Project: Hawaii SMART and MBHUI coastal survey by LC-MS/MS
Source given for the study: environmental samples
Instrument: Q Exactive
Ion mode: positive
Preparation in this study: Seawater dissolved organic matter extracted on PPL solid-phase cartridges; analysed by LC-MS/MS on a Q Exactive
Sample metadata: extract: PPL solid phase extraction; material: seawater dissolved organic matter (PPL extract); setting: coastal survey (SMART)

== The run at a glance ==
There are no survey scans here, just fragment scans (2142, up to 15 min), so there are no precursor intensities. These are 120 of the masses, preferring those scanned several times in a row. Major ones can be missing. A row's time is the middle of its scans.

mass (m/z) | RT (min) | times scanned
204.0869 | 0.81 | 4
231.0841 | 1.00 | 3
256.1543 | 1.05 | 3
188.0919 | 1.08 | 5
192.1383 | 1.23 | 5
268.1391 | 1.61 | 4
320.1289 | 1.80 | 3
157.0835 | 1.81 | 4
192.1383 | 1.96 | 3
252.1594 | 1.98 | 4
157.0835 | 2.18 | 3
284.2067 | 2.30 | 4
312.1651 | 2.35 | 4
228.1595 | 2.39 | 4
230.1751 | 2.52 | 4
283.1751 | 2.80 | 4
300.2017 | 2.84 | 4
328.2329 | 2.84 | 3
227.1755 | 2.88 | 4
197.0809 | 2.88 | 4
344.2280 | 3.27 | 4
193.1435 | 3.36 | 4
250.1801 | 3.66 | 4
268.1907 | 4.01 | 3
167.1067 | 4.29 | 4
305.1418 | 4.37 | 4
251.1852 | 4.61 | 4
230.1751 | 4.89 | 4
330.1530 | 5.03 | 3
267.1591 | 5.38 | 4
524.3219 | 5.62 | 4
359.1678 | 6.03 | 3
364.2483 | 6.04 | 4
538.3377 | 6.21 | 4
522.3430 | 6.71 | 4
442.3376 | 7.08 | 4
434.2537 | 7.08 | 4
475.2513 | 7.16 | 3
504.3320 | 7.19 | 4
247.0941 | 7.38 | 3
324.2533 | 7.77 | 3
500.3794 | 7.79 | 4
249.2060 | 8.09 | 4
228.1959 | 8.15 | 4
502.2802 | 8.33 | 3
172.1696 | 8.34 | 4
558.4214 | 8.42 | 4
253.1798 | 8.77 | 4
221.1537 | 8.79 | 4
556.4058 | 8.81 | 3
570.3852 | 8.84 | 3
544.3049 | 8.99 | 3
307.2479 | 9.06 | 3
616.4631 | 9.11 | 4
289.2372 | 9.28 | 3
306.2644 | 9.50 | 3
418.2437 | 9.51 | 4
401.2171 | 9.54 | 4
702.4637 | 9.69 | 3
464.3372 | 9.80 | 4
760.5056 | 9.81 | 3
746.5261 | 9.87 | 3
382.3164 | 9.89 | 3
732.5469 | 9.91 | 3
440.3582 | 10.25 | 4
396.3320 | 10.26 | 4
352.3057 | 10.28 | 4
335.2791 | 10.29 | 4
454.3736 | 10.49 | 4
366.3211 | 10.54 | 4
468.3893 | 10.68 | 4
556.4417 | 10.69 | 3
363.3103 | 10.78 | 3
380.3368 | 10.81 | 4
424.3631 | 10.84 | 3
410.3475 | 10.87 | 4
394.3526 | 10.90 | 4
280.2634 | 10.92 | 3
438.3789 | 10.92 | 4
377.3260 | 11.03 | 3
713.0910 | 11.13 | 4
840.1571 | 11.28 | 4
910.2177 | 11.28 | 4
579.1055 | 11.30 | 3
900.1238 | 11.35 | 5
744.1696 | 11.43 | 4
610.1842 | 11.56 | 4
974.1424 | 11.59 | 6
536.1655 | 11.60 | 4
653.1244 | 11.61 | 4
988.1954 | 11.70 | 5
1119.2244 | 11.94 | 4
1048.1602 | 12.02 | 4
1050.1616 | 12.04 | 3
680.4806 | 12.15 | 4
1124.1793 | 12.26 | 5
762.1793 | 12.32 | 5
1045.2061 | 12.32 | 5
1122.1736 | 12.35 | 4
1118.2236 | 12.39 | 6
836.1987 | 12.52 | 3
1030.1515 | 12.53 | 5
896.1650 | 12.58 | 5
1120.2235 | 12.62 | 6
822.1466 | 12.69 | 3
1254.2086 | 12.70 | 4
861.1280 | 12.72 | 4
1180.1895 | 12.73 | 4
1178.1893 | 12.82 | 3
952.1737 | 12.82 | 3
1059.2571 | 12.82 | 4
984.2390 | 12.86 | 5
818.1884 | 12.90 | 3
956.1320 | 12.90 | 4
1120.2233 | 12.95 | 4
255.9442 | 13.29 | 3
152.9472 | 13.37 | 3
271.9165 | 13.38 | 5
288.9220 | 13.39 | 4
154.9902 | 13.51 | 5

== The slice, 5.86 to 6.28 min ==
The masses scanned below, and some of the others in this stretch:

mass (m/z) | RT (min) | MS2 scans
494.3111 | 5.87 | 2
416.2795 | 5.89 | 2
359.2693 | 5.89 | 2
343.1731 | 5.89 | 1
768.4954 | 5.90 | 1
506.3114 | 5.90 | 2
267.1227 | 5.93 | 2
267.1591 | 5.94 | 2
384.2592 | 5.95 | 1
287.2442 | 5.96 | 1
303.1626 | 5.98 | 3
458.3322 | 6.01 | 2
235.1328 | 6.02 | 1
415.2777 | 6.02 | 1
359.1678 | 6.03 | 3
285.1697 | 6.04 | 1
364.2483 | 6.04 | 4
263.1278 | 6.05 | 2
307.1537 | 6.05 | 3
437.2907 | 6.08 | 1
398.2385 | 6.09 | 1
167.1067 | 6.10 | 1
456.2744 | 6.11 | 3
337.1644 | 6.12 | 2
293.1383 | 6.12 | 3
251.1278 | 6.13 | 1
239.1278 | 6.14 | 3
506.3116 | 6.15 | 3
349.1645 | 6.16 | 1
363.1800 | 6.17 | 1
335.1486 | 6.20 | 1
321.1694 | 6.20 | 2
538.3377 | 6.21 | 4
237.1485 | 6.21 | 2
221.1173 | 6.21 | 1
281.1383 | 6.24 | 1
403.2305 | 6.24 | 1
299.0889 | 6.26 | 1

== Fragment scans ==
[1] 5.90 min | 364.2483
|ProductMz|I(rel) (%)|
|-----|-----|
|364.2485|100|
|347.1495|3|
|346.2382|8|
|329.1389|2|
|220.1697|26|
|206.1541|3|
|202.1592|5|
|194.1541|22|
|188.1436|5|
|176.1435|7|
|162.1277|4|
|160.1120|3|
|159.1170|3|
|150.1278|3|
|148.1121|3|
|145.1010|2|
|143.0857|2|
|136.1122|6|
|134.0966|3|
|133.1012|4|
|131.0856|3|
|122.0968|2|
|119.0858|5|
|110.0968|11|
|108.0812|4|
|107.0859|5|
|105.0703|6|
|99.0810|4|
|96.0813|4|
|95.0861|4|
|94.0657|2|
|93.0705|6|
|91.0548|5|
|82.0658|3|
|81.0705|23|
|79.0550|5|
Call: The ion is C21H34NO4+.
Peak formulas, by exact mass: 364.2485 = C21H34NO4+ precursor; 346.2382 = C21H32NO3+; 220.1697 = C14H22NO+; 206.1541 = C13H20NO+; 202.1592 = C14H20N+; 194.1541 = C12H20NO+; 188.1436 = C13H18N+; 176.1435 = C12H18N+; 162.1277 = C11H16N+; 160.1120 = C11H14N+; 159.1170 = C12H15+; 150.1278 = C10H16N+; 148.1121 = C10H14N+; 145.1010 = C11H13+; 143.0857 = C11H11+; 136.1122 = C9H14N+; 134.0966 = C9H12N+; 133.1012 = C10H13+; 131.0856 = C10H11+; 122.0968 = C8H12N+; 119.0858 = C9H11+; 110.0968 = C7H12N+; 108.0812 = C7H10N+; 107.0859 = C8H11+; 105.0703 = C8H9+; 99.0810 = C6H11O+; 96.0813 = C6H10N+; 95.0861 = C7H11+; 94.0657 = C6H8N+; 93.0705 = C7H9+; 91.0548 = C7H7+; 82.0658 = C5H8N+; 81.0705 = C6H9+; 79.0550 = C6H7+

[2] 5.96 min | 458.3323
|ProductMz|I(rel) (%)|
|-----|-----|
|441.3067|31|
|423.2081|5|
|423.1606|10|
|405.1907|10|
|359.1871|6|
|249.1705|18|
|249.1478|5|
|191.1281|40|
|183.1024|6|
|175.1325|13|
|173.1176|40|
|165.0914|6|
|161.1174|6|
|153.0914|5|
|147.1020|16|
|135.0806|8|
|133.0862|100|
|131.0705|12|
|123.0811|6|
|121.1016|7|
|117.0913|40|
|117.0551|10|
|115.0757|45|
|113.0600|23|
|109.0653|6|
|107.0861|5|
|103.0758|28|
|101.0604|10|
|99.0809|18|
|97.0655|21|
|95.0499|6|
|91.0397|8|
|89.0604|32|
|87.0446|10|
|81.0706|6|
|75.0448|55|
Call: Likely formula C21H44O9 ([M+NH4]+, ion C21H48NO9+).
Peak formulas, by exact mass: 441.3067 = C21H45O9+; 249.1705 = C12H25O5+; 191.1281 = C9H19O4+; 183.1024 = C10H15O3+; 175.1325 = C9H19O3+; 173.1176 = C9H17O3+; 165.0914 = C10H13O2+; 161.1174 = C8H17O3+; 153.0914 = C9H13O2+; 147.1020 = C7H15O3+; 135.0806 = C9H11O+; 133.0862 = C6H13O3+; 131.0705 = C6H11O3+; 123.0811 = C8H11O+; 121.1016 = C9H13+; 117.0913 = C6H13O2+; 117.0551 = C5H9O3+; 115.0757 = C6H11O2+; 113.0600 = C6H9O2+; 109.0653 = C7H9O+; 107.0861 = C8H11+; 103.0758 = C5H11O2+; 101.0604 = C5H9O2+; 99.0809 = C6H11O+; 97.0655 = C6H9O+; 95.0499 = C6H7O+; 91.0397 = C3H7O3+; 89.0604 = C4H9O2+; 87.0446 = C4H7O2+; 81.0706 = C6H9+; 75.0448 = C3H7O2+

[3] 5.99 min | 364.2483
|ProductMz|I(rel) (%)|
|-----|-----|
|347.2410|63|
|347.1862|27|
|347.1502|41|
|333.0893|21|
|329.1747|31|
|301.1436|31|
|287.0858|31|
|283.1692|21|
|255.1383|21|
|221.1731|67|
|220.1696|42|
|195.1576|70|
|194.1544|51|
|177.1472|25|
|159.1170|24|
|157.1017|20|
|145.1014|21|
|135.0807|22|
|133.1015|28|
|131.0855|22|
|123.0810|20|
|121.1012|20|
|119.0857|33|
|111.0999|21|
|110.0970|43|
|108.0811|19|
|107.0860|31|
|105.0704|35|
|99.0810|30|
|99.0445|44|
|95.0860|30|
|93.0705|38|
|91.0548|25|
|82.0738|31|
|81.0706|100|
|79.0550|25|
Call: The ion is C21H34NO4+.
Peak formulas, by exact mass: 283.1692 = C19H23O2+; 220.1696 = C14H22NO+; 194.1544 = C12H20NO+; 159.1170 = C12H15+; 157.1017 = C12H13+; 145.1014 = C11H13+; 135.0807 = C9H11O+; 133.1015 = C10H13+; 131.0855 = C10H11+; 123.0810 = C8H11O+; 121.1012 = C9H13+; 119.0857 = C9H11+; 107.0860 = C8H11+; 105.0704 = C8H9+; 99.0810 = C6H11O+; 99.0445 = C5H7O2+; 95.0860 = C7H11+; 93.0705 = C7H9+; 91.0548 = C7H7+; 81.0706 = C6H9+; 79.0550 = C6H7+

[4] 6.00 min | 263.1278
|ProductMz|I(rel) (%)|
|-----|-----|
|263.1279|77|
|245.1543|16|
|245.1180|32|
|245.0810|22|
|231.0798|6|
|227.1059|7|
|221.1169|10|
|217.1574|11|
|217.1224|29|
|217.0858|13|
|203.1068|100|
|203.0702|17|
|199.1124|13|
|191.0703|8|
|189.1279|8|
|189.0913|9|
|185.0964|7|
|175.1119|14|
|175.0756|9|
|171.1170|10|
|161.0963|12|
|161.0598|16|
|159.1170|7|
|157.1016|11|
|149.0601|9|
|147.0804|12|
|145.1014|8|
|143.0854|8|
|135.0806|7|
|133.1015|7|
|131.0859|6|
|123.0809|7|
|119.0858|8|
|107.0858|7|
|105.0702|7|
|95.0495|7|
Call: The ion is C15H19O4+.
Peak formulas, by exact mass: 263.1279 = C15H19O4+ precursor; 245.1180 = C15H17O3+; 221.1169 = C13H17O3+; 217.1224 = C14H17O2+; 217.0858 = C13H13O3+; 203.1068 = C13H15O2+; 203.0702 = C12H11O3+; 199.1124 = C14H15O+; 191.0703 = C11H11O3+; 189.1279 = C13H17O+; 189.0913 = C12H13O2+; 185.0964 = C13H13O+; 175.1119 = C12H15O+; 175.0756 = C11H11O2+; 171.1170 = C13H15+; 161.0963 = C11H13O+; 161.0598 = C10H9O2+; 159.1170 = C12H15+; 157.1016 = C12H13+; 149.0601 = C9H9O2+; 147.0804 = C10H11O+; 145.1014 = C11H13+; 143.0854 = C11H11+; 135.0806 = C9H11O+; 133.1015 = C10H13+; 131.0859 = C10H11+; 123.0809 = C8H11O+; 119.0858 = C9H11+; 107.0858 = C8H11+; 105.0702 = C8H9+; 95.0495 = C6H7O+

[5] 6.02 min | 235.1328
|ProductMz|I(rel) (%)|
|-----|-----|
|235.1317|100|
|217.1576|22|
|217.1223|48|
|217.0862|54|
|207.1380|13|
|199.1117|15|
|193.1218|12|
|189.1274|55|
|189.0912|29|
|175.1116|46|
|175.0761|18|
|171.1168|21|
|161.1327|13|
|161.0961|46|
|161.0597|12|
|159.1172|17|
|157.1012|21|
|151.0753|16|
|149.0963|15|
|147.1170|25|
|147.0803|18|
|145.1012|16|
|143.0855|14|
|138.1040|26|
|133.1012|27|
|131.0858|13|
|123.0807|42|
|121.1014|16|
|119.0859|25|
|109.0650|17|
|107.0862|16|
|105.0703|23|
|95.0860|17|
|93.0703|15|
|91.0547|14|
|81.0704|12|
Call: Losses from the precursor: H2O to 217.1223, CH2O2 to 189.1274, C2H6O to 189.0912, C2H4O2 to 175.1116. Low-mass fragments fit 171.1168 C13H15+, 161.1327 C12H17+, 159.1172 C12H15+, 157.1012 C12H13+, 149.0963 C10H13O+, 147.1170 C11H15+, 147.0803 C10H11O+, 145.1012 C11H13+, 143.0855 C11H11+, 133.1012 C10H13+, 131.0858 C10H11+, 123.0807 C8H11O+, 121.1014 C9H13+, 119.0859 C9H11+, 109.0650 C7H9O+, 107.0862 C8H11+, 105.0703 C8H9+, 95.0860 C7H11+, 93.0703 C7H9+, 91.0547 C7H7+, 81.0704 C6H9+. Commonly read as 91.0547 (benzyl or tropylium), though other structures fit. No confident formula. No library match.

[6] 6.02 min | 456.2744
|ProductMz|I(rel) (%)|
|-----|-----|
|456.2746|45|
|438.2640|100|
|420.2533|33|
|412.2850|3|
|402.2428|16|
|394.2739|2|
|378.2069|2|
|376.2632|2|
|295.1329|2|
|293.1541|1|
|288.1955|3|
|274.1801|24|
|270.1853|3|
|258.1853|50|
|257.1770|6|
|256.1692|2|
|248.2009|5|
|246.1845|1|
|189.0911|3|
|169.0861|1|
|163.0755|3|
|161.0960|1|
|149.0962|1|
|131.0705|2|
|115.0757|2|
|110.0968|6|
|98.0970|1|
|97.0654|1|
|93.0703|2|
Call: The ion is C27H38NO5+.
Peak formulas, by exact mass: 456.2746 = C27H38NO5+ precursor; 438.2640 = C27H36NO4+; 420.2533 = C27H34NO3+; 402.2428 = C27H32NO2+; 274.1801 = C17H24NO2+; 258.1853 = C17H24NO+; 248.2009 = C16H26NO+; 110.0968 = C7H12N+

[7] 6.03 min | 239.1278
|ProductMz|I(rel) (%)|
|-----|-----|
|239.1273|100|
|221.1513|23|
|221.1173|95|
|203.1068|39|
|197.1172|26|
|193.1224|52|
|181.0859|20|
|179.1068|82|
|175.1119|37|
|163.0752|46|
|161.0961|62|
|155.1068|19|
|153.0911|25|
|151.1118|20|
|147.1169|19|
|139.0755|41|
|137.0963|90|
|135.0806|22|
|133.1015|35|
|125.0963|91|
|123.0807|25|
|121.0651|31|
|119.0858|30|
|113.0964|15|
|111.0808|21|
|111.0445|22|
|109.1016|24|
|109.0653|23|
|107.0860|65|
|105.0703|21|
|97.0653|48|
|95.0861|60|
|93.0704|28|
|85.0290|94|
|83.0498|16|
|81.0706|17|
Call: Likely formula C13H18O4 ([M+H]+, ion C13H19O4+).
Peak formulas, by exact mass: 239.1273 = C13H19O4+ precursor; 221.1173 = C13H17O3+; 203.1068 = C13H15O2+; 197.1172 = C11H17O3+; 193.1224 = C12H17O2+; 181.0859 = C10H13O3+; 179.1068 = C11H15O2+; 175.1119 = C12H15O+; 163.0752 = C10H11O2+; 161.0961 = C11H13O+; 155.1068 = C9H15O2+; 153.0911 = C9H13O2+; 151.1118 = C10H15O+; 147.1169 = C11H15+; 139.0755 = C8H11O2+; 137.0963 = C9H13O+; 135.0806 = C9H11O+; 133.1015 = C10H13+; 125.0963 = C8H13O+; 123.0807 = C8H11O+; 121.0651 = C8H9O+; 119.0858 = C9H11+; 113.0964 = C7H13O+; 111.0808 = C7H11O+; 111.0445 = C6H7O2+; 109.1016 = C8H13+; 109.0653 = C7H9O+; 107.0860 = C8H11+; 105.0703 = C8H9+; 97.0653 = C6H9O+; 95.0861 = C7H11+; 93.0704 = C7H9+; 85.0290 = C4H5O2+; 83.0498 = C5H7O+; 81.0706 = C6H9+

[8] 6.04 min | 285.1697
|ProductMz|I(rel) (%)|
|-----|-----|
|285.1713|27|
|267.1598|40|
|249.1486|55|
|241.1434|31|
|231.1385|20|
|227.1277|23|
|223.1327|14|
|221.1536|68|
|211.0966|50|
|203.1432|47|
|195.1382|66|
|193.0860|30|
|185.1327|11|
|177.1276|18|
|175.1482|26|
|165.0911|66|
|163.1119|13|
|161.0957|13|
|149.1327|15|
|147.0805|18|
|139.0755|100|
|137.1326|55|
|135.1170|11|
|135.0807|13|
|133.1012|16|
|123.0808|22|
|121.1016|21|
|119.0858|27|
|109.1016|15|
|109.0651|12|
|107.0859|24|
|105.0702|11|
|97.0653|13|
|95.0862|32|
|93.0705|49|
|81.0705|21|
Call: The ion is C15H25O5+.
Peak formulas, by exact mass: 285.1713 = C15H25O5+ precursor; 267.1598 = C15H23O4+; 249.1486 = C15H21O3+; 241.1434 = C13H21O4+; 231.1385 = C15H19O2+; 227.1277 = C12H19O4+; 223.1327 = C13H19O3+; 221.1536 = C14H21O2+; 211.0966 = C11H15O4+; 203.1432 = C14H19O+; 195.1382 = C12H19O2+; 185.1327 = C14H17+; 177.1276 = C12H17O+; 175.1482 = C13H19+; 165.0911 = C10H13O2+; 163.1119 = C11H15O+; 149.1327 = C11H17+; 147.0805 = C10H11O+; 139.0755 = C8H11O2+; 137.1326 = C10H17+; 135.1170 = C10H15+; 135.0807 = C9H11O+; 133.1012 = C10H13+; 123.0808 = C8H11O+; 121.1016 = C9H13+; 119.0858 = C9H11+; 109.1016 = C8H13+; 109.0651 = C7H9O+; 107.0859 = C8H11+; 105.0702 = C8H9+; 97.0653 = C6H9O+; 95.0862 = C7H11+; 93.0705 = C7H9+; 81.0705 = C6H9+

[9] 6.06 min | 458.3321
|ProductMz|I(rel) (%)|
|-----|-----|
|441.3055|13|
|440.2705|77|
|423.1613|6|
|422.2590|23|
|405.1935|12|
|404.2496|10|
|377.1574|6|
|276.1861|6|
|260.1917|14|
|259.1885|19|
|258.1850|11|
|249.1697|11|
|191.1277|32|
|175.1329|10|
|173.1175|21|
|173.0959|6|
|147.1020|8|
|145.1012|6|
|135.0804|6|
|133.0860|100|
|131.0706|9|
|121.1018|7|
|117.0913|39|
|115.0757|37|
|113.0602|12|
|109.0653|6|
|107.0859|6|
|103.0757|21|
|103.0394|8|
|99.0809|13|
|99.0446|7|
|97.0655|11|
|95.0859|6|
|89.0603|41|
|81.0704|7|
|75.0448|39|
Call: Likely formula C21H44O9 ([M+NH4]+, ion C21H48NO9+).
Peak formulas, by exact mass: 441.3055 = C21H45O9+; 249.1697 = C12H25O5+; 191.1277 = C9H19O4+; 175.1329 = C9H19O3+; 173.1175 = C9H17O3+; 173.0959 = C12H13O+; 147.1020 = C7H15O3+; 145.1012 = C11H13+; 135.0804 = C9H11O+; 133.0860 = C6H13O3+; 131.0706 = C6H11O3+; 121.1018 = C9H13+; 117.0913 = C6H13O2+; 115.0757 = C6H11O2+; 113.0602 = C6H9O2+; 109.0653 = C7H9O+; 107.0859 = C8H11+; 103.0757 = C5H11O2+; 103.0394 = C4H7O3+; 99.0809 = C6H11O+; 99.0446 = C5H7O2+; 97.0655 = C6H9O+; 95.0859 = C7H11+; 89.0603 = C4H9O2+; 81.0704 = C6H9+; 75.0448 = C3H7O2+
Structure candidates for C21H44O9 [M+NH4]+, most likely first: CC(O)COC(C)COCC(COCC(C)OCC(C)O)OCC(C)OCC(C)O: 0.07; CC(CO)OCC(C)OCC(C)OCC(C)OCC(C)OCC(C)OCC(O)CO: 0.04; none of these: 0.89

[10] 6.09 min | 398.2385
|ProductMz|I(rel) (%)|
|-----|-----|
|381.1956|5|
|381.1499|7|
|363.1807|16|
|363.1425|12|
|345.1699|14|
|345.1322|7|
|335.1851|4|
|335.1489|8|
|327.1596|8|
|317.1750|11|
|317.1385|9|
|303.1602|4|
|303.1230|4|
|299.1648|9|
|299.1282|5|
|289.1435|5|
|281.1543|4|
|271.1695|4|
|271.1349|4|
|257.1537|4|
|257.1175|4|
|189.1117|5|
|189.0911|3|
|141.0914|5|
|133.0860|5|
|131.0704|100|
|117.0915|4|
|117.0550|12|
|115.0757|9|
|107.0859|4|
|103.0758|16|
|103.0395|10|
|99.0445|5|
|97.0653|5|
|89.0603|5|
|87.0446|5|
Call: Ion formula probably C17H36NO9+.
Peak formulas, by exact mass: 189.1117 = C9H17O4+; 141.0914 = C8H13O2+; 133.0860 = C6H13O3+; 131.0704 = C6H11O3+; 117.0550 = C5H9O3+; 115.0757 = C6H11O2+; 107.0859 = C8H11+; 103.0758 = C5H11O2+; 103.0395 = C4H7O3+; 99.0445 = C5H7O2+; 97.0653 = C6H9O+; 89.0603 = C4H9O2+; 87.0446 = C4H7O2+

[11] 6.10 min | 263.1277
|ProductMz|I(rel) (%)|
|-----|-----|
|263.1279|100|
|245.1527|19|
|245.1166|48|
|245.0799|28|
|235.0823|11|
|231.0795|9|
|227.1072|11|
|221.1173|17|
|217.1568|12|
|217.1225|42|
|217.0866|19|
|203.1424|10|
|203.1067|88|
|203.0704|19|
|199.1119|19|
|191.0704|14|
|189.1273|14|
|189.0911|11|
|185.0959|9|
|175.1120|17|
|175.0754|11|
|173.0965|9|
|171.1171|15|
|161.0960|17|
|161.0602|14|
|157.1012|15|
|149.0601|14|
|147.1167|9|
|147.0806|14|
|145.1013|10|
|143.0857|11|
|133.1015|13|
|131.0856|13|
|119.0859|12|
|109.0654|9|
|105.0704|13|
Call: The ion is C15H19O4+.
Peak formulas, by exact mass: 263.1279 = C15H19O4+ precursor; 227.1072 = C15H15O2+; 221.1173 = C13H17O3+; 217.1225 = C14H17O2+; 217.0866 = C13H13O3+; 203.1067 = C13H15O2+; 203.0704 = C12H11O3+; 199.1119 = C14H15O+; 191.0704 = C11H11O3+; 189.1273 = C13H17O+; 189.0911 = C12H13O2+; 185.0959 = C13H13O+; 175.1120 = C12H15O+; 175.0754 = C11H11O2+; 173.0965 = C12H13O+; 171.1171 = C13H15+; 161.0960 = C11H13O+; 161.0602 = C10H9O2+; 157.1012 = C12H13+; 149.0601 = C9H9O2+; 147.1167 = C11H15+; 147.0806 = C10H11O+; 145.1013 = C11H13+; 143.0857 = C11H11+; 133.1015 = C10H13+; 131.0856 = C10H11+; 119.0859 = C9H11+; 109.0654 = C7H9O+; 105.0704 = C8H9+

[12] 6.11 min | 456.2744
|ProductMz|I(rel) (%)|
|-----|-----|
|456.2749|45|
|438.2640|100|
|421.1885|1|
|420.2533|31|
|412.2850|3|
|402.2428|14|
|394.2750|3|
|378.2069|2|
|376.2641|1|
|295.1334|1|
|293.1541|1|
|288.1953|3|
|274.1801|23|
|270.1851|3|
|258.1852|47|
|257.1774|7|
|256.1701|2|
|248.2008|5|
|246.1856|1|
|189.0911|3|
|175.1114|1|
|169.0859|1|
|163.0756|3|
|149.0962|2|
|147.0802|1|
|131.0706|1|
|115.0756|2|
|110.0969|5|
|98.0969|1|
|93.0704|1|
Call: The ion is C27H38NO5+.
Peak formulas, by exact mass: 456.2749 = C27H38NO5+ precursor; 438.2640 = C27H36NO4+; 420.2533 = C27H34NO3+; 402.2428 = C27H32NO2+; 274.1801 = C17H24NO2+; 258.1852 = C17H24NO+; 248.2008 = C16H26NO+; 110.0969 = C7H12N+

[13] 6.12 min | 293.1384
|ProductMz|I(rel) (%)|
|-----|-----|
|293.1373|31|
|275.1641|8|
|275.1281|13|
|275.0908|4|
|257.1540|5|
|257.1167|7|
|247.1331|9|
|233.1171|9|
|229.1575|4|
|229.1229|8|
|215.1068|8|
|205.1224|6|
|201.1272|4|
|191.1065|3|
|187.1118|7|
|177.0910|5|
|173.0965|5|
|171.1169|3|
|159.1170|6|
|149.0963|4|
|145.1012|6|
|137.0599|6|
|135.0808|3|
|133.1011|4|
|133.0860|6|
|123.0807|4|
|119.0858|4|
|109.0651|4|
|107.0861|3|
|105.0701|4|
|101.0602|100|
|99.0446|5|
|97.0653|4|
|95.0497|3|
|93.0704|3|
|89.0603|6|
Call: The ion is C16H21O5+.
Peak formulas, by exact mass: 293.1373 = C16H21O5+ precursor; 275.1281 = C16H19O4+; 247.1331 = C15H19O3+; 233.1171 = C14H17O3+; 229.1229 = C15H17O2+; 215.1068 = C14H15O2+; 205.1224 = C13H17O2+; 201.1272 = C14H17O+; 187.1118 = C13H15O+; 177.0910 = C11H13O2+; 173.0965 = C12H13O+; 159.1170 = C12H15+; 145.1012 = C11H13+; 137.0599 = C8H9O2+; 133.0860 = C6H13O3+; 123.0807 = C8H11O+; 119.0858 = C9H11+; 109.0651 = C7H9O+; 101.0602 = C5H9O2+; 99.0446 = C5H7O2+; 89.0603 = C4H9O2+

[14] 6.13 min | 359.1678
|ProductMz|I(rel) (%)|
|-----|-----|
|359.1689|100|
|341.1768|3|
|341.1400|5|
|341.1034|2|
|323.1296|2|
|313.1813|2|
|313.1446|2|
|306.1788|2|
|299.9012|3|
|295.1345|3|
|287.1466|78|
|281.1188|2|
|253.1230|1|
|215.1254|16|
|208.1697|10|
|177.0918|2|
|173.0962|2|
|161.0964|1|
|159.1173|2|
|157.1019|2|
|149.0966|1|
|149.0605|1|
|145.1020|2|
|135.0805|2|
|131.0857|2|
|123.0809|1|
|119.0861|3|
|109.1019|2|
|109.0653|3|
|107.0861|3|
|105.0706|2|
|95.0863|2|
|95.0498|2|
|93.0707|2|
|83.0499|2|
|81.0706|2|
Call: Likely formula C15H28O8 ([M+Na]+, ion C15H28NaO8+).
Peak formulas, by exact mass: 359.1689 = C15H28NaO8+ precursor; 287.1466 = C12H24NaO6+; 215.1254 = C9H20NaO4+
Structure candidates for C15H28O8 [M+Na]+, most likely first: C=COCCOCCOCCOCCOCCOCCC(=O)O: 0.12; none of these: 0.88

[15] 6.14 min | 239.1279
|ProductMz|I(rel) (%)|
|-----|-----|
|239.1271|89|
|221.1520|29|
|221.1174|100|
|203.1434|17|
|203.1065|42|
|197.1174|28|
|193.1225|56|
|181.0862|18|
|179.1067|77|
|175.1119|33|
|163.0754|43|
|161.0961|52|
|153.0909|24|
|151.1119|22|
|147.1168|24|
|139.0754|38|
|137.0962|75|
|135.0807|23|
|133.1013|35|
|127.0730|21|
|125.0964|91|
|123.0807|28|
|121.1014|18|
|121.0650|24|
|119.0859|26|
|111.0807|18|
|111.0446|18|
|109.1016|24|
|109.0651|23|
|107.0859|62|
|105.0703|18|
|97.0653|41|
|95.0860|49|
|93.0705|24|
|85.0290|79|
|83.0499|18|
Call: Likely formula C13H18O4 ([M+H]+, ion C13H19O4+).
Peak formulas, by exact mass: 239.1271 = C13H19O4+ precursor; 221.1174 = C13H17O3+; 203.1065 = C13H15O2+; 197.1174 = C11H17O3+; 193.1225 = C12H17O2+; 181.0862 = C10H13O3+; 179.1067 = C11H15O2+; 175.1119 = C12H15O+; 163.0754 = C10H11O2+; 161.0961 = C11H13O+; 153.0909 = C9H13O2+; 151.1119 = C10H15O+; 147.1168 = C11H15+; 139.0754 = C8H11O2+; 137.0962 = C9H13O+; 135.0807 = C9H11O+; 133.1013 = C10H13+; 125.0964 = C8H13O+; 123.0807 = C8H11O+; 121.1014 = C9H13+; 121.0650 = C8H9O+; 119.0859 = C9H11+; 111.0807 = C7H11O+; 111.0446 = C6H7O2+; 109.1016 = C8H13+; 109.0651 = C7H9O+; 107.0859 = C8H11+; 105.0703 = C8H9+; 97.0653 = C6H9O+; 95.0860 = C7H11+; 93.0705 = C7H9+; 85.0290 = C4H5O2+; 83.0499 = C5H7O+

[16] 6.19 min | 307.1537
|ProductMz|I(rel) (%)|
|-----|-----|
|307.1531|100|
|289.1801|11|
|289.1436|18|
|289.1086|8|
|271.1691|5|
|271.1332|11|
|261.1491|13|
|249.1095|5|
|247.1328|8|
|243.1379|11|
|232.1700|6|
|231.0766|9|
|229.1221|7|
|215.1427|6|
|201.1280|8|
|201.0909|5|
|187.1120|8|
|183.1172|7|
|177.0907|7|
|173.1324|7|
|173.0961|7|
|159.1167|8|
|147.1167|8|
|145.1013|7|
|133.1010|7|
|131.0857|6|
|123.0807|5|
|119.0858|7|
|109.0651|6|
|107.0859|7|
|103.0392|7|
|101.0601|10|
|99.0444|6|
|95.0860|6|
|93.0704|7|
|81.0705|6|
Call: Likely formula C17H22O5 ([M+H]+, ion C17H23O5+).
Peak formulas, by exact mass: 307.1531 = C17H23O5+ precursor; 289.1436 = C17H21O4+; 271.1332 = C17H19O3+; 261.1491 = C16H21O3+; 247.1328 = C15H19O3+; 243.1379 = C16H19O2+; 229.1221 = C15H17O2+; 215.1427 = C15H19O+; 201.1280 = C14H17O+; 201.0909 = C13H13O2+; 187.1120 = C13H15O+; 183.1172 = C14H15+; 177.0907 = C11H13O2+; 173.1324 = C13H17+; 173.0961 = C12H13O+; 159.1167 = C12H15+; 147.1167 = C11H15+; 145.1013 = C11H13+; 133.1010 = C10H13+; 131.0857 = C10H11+; 123.0807 = C8H11O+; 119.0858 = C9H11+; 109.0651 = C7H9O+; 107.0859 = C8H11+; 103.0392 = C4H7O3+; 101.0601 = C5H9O2+; 99.0444 = C5H7O2+; 95.0860 = C7H11+; 93.0704 = C7H9+; 81.0705 = C6H9+

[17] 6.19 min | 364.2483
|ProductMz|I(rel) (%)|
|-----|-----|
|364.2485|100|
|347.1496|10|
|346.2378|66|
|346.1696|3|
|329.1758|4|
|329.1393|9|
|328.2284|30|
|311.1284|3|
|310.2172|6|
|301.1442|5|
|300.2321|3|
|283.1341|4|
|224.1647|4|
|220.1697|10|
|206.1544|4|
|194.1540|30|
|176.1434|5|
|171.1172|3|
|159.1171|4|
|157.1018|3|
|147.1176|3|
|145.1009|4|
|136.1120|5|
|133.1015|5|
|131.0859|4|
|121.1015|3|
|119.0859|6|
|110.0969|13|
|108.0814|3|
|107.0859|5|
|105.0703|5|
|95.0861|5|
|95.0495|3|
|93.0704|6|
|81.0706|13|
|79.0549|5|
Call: The ion is C21H34NO4+.
Peak formulas, by exact mass: 364.2485 = C21H34NO4+ precursor; 346.2378 = C21H32NO3+; 328.2284 = C21H30NO2+; 310.2172 = C21H28NO+; 300.2321 = C20H30NO+; 224.1647 = C13H22NO2+; 220.1697 = C14H22NO+; 206.1544 = C13H20NO+; 194.1540 = C12H20NO+; 176.1434 = C12H18N+; 171.1172 = C13H15+; 159.1171 = C12H15+; 157.1018 = C12H13+; 147.1176 = C11H15+; 145.1009 = C11H13+; 136.1120 = C9H14N+; 133.1015 = C10H13+; 131.0859 = C10H11+; 121.1015 = C9H13+; 119.0859 = C9H11+; 110.0969 = C7H12N+; 108.0814 = C7H10N+; 107.0859 = C8H11+; 105.0703 = C8H9+; 95.0861 = C7H11+; 95.0495 = C6H7O+; 93.0704 = C7H9+; 81.0706 = C6H9+; 79.0549 = C6H7+

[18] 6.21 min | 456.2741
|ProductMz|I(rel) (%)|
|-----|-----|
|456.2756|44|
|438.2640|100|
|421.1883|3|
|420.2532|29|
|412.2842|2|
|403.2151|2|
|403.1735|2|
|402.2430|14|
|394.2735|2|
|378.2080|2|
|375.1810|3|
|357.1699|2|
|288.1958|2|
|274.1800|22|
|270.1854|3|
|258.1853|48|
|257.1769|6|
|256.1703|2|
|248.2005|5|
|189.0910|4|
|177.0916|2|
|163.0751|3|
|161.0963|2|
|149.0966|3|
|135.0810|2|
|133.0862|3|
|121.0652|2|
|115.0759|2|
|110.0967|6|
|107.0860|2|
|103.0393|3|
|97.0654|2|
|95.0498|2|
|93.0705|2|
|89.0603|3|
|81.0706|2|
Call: The ion is C27H38NO5+.
Peak formulas, by exact mass: 456.2756 = C27H38NO5+ precursor; 438.2640 = C27H36NO4+; 420.2532 = C27H34NO3+; 402.2430 = C27H32NO2+; 274.1800 = C17H24NO2+; 258.1853 = C17H24NO+; 248.2005 = C16H26NO+; 110.0967 = C7H12N+

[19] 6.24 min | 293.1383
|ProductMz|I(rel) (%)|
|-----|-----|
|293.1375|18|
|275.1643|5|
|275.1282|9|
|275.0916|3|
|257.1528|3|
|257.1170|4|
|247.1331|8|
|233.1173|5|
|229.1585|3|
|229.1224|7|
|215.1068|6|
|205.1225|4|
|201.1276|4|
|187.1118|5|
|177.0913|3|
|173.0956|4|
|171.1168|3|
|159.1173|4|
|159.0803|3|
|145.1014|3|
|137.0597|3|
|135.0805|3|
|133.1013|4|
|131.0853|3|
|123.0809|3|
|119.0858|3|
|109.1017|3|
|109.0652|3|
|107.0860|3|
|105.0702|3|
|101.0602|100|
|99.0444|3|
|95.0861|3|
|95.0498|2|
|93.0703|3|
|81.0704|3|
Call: The ion is C16H21O5+.
Peak formulas, by exact mass: 293.1375 = C16H21O5+ precursor; 275.1282 = C16H19O4+; 257.1170 = C16H17O3+; 247.1331 = C15H19O3+; 233.1173 = C14H17O3+; 229.1224 = C15H17O2+; 215.1068 = C14H15O2+; 187.1118 = C13H15O+; 101.0602 = C5H9O2+

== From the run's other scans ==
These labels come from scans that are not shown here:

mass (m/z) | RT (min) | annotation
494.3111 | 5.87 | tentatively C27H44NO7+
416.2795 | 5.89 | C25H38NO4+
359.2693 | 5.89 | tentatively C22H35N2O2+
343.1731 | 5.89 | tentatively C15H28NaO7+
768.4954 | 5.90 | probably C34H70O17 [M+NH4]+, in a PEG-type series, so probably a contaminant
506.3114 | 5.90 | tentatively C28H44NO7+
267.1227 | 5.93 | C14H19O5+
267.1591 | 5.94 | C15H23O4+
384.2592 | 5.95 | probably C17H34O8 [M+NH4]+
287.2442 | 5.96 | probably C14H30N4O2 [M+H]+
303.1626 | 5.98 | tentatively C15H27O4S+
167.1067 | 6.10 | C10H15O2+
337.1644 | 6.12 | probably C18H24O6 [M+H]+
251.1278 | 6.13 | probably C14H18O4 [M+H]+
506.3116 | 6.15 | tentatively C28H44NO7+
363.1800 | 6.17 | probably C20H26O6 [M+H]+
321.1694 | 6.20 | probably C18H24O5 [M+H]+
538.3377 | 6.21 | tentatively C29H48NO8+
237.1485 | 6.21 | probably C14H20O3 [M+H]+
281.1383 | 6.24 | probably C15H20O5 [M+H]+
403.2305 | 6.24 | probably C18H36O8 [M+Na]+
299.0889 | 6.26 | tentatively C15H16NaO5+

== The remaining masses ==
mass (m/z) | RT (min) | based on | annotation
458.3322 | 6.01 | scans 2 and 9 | probably C21H44O9 [M+NH4]+
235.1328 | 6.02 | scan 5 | unlabelled
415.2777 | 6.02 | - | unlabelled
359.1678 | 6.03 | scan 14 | probably C15H28O8 [M+Na]+
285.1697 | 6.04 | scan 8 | C15H25O5+
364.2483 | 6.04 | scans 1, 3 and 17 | C21H34NO4+
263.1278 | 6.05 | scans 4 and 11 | C15H19O4+
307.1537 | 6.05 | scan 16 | probably C17H22O5 [M+H]+
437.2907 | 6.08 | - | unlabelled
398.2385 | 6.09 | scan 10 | tentatively C17H36NO9+
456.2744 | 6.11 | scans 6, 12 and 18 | C27H38NO5+
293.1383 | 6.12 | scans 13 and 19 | C16H21O5+
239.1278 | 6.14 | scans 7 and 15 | probably C13H18O4 [M+H]+
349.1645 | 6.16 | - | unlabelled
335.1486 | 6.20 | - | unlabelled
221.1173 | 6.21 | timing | probably [M+H-H2O]+ of the molecule that gives 239.1278 (C13H18O4)

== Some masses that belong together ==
- At 6.14 min, 2 masses probably come from one molecule, C13H18O4: 239.1278 [M+H]+ and 221.1173 [M+H-H2O]+.